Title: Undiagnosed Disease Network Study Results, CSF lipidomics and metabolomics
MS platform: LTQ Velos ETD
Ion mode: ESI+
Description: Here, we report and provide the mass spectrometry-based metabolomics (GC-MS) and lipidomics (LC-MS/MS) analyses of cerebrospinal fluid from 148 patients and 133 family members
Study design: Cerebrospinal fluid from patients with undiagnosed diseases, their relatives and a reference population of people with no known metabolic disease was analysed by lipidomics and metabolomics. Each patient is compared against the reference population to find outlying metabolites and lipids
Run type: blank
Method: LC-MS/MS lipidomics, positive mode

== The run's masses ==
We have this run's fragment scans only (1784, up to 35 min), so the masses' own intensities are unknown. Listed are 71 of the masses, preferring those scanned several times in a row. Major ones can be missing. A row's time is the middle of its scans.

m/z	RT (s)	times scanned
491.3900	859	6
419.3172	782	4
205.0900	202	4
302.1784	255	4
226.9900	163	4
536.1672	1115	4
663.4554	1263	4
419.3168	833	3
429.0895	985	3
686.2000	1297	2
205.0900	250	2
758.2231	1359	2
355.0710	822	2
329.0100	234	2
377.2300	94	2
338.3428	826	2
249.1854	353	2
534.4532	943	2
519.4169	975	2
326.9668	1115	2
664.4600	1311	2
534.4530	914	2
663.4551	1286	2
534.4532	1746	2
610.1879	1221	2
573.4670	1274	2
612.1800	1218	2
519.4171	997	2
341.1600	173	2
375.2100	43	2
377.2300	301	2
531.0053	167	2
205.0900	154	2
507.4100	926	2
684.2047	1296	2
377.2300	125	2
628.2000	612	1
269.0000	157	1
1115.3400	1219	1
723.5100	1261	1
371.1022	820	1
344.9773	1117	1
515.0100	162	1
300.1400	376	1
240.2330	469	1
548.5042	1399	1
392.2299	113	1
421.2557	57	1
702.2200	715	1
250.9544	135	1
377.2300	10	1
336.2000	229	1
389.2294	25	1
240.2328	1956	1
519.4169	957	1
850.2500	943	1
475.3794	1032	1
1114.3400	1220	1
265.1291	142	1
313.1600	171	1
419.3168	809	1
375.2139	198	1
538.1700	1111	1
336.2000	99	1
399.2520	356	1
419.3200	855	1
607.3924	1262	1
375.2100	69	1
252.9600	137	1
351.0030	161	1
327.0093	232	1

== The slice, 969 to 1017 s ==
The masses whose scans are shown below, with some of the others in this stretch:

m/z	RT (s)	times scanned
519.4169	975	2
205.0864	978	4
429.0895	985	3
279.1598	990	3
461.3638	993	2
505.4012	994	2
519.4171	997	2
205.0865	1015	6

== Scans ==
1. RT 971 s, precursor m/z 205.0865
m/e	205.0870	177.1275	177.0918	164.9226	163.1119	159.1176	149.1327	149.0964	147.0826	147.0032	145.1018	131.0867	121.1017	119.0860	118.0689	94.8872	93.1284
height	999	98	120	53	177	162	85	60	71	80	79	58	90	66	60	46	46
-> Precursor loses CO to 177.0918, C2H2O3 to 131.0867, C3H2O3 to 119.0860. Tentative composition C12H13O3+. A better scan would help confirm this.

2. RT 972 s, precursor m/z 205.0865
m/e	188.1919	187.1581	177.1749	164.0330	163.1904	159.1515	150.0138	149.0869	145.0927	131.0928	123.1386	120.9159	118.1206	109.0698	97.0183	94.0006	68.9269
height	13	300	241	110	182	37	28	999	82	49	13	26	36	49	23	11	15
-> Tentative composition C12H13O3+. A better scan would help confirm this. Some main peaks are unassigned, so the spectrum may be mixed.

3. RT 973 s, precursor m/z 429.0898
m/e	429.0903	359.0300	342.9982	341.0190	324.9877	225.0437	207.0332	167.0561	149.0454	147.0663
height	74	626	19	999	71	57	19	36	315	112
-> Reads as siloxane background ion. (p = 0.95)

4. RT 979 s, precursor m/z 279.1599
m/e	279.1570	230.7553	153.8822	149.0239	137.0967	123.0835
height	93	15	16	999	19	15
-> C16H23O4+; most likely C16H22O4 as [M+H]+. No structure assigned. (p = 0.89).
Structure candidates for C16H22O4 [M+H]+, most likely first: Dibutyl phthalate, CCCCOC(=O)c1ccccc1C(=O)OCCCC 0.26 | Octyl hydrogen phthalate, CCCCCCCCOC(=O)c1ccccc1C(=O)O 0.05 | Diisobutyl phthalate, CC(C)COC(=O)c1ccccc1C(=O)OCC(C)C 0.04 | other 0.65

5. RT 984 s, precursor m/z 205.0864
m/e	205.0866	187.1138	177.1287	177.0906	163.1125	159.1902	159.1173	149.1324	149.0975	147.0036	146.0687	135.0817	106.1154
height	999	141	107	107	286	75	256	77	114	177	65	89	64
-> Precursor loses CO to 177.0906. Tentative composition C12H13O3+. A better scan would help confirm this.

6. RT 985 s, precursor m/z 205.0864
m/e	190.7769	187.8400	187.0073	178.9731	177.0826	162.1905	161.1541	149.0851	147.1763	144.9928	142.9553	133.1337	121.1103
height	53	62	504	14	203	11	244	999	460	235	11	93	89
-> Tentative composition C12H13O3+. A better scan would help confirm this. Some main peaks are unassigned, so the spectrum may be mixed.

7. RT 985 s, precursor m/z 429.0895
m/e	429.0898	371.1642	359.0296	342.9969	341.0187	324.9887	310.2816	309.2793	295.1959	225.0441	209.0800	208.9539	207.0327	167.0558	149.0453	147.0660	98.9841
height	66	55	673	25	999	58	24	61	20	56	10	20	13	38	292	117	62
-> Reads as siloxane background ion. (p = 0.95)

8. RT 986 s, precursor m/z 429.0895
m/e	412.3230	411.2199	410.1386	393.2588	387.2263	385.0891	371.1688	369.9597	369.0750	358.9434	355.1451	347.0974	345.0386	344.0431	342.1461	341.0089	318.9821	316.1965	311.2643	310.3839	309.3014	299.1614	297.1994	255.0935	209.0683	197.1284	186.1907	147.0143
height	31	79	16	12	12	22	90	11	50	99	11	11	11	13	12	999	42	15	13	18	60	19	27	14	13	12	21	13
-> Reads as siloxane background ion. A better scan would help confirm this. (p = 0.93)

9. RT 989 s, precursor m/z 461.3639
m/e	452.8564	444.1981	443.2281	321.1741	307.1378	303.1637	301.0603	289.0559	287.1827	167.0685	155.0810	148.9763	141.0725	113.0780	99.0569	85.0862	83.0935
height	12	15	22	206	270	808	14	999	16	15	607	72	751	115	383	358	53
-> Tentative composition C29H49O4+. A better scan would help confirm this. Some main peaks are unassigned, so the spectrum may be mixed.

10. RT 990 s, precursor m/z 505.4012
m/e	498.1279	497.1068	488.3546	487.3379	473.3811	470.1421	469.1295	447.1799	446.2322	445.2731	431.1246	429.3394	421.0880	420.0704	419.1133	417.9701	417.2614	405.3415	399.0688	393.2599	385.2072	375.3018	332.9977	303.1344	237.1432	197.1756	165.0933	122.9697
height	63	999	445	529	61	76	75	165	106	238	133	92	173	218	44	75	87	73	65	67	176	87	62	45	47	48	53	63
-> Tentative composition C30H53N2O4+. A better scan would help confirm this.

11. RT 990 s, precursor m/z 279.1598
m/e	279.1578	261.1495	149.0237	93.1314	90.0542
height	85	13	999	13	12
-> C16H23O4+; most likely C16H22O4 as [M+H]+. No structure assigned. (p = 0.84).
Structure candidates for C16H22O4 [M+H]+, most likely first: Octyl hydrogen phthalate, CCCCCCCCOC(=O)c1ccccc1C(=O)O 0.25 | Diisobutyl phthalate, CC(C)COC(=O)c1ccccc1C(=O)OCC(C)C 0.05 | Dibutyl phthalate, CCCCOC(=O)c1ccccc1C(=O)OCCCC 0.04 | other 0.66

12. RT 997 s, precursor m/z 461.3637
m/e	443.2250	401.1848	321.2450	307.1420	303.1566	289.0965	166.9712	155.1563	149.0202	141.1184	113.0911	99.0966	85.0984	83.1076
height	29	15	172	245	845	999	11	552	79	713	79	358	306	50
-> Composition C29H49O4+; not identified further. A better scan would help confirm this. Some main peaks are unassigned, so the spectrum may be mixed.

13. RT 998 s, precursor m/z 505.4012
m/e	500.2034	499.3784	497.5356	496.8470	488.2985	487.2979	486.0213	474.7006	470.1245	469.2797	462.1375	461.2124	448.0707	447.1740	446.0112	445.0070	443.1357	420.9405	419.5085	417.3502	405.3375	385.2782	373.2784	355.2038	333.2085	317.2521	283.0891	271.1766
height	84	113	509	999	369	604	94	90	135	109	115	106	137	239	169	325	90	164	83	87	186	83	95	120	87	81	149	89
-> Tentative composition C30H53N2O4+. A better scan would help confirm this. Some main peaks are unassigned, so the spectrum may be mixed.

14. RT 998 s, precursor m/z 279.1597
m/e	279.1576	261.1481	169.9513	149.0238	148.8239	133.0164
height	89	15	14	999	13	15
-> C16H23O4+; most likely C16H22O4 as [M+H]+. No structure assigned. (p = 0.83).
Structure candidates for C16H22O4 [M+H]+, most likely first: Dibutyl phthalate, CCCCOC(=O)c1ccccc1C(=O)OCCCC 0.26 | Octyl hydrogen phthalate, CCCCCCCCOC(=O)c1ccccc1C(=O)O 0.06 | Diisobutyl phthalate, CC(C)COC(=O)c1ccccc1C(=O)OCC(C)C 0.05 | other 0.63

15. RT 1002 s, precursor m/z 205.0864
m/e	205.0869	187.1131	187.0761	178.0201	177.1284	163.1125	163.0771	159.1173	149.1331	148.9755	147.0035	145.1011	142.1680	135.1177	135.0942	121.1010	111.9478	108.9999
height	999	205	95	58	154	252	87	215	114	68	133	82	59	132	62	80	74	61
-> Precursor loses H2O to 187.0761, C2H2O to 163.0771. Tentative composition C12H13O3+. A better scan would help confirm this.

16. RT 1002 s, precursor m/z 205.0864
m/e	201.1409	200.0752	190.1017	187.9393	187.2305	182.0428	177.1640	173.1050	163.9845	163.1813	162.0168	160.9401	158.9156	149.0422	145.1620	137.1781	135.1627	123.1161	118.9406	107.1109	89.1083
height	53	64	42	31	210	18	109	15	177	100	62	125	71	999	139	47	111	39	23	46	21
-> Tentative composition C12H13O3+. May be an in-source fragment. Some main peaks are unassigned, so the spectrum may be mixed.

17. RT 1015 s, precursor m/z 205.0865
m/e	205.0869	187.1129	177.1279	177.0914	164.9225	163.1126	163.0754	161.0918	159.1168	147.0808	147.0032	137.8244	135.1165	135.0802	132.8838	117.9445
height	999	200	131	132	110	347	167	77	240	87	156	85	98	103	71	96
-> Precursor loses CO to 177.0914, C2H2O to 163.0754. Composition C12H13O3+; not identified further. A better scan would help confirm this.

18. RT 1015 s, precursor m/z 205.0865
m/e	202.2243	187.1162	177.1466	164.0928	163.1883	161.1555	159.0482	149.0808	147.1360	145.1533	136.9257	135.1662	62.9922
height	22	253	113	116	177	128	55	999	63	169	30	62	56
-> Tentative composition C12H13O3+. A better scan would help confirm this. Some main peaks are unassigned, so the spectrum may be mixed.

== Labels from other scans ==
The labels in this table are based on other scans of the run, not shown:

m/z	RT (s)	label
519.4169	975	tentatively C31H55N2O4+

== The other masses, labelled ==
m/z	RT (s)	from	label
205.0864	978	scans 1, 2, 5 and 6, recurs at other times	tentatively C12H13O3+ (perhaps background, or a peak's tail)
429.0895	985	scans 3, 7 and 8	probably a siloxane background ion
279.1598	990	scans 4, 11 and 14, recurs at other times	probably C16H22O4 [M+H]+ (perhaps background, or a peak's tail)
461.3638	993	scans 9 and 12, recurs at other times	tentatively C29H49O4+ (the spectrum may be mixed) (perhaps background, or a peak's tail)
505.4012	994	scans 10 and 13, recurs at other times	tentatively C30H53N2O4+ (perhaps background, or a peak's tail)
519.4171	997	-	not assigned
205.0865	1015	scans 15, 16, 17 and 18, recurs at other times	tentatively C12H13O3+ (perhaps background, or a peak's tail)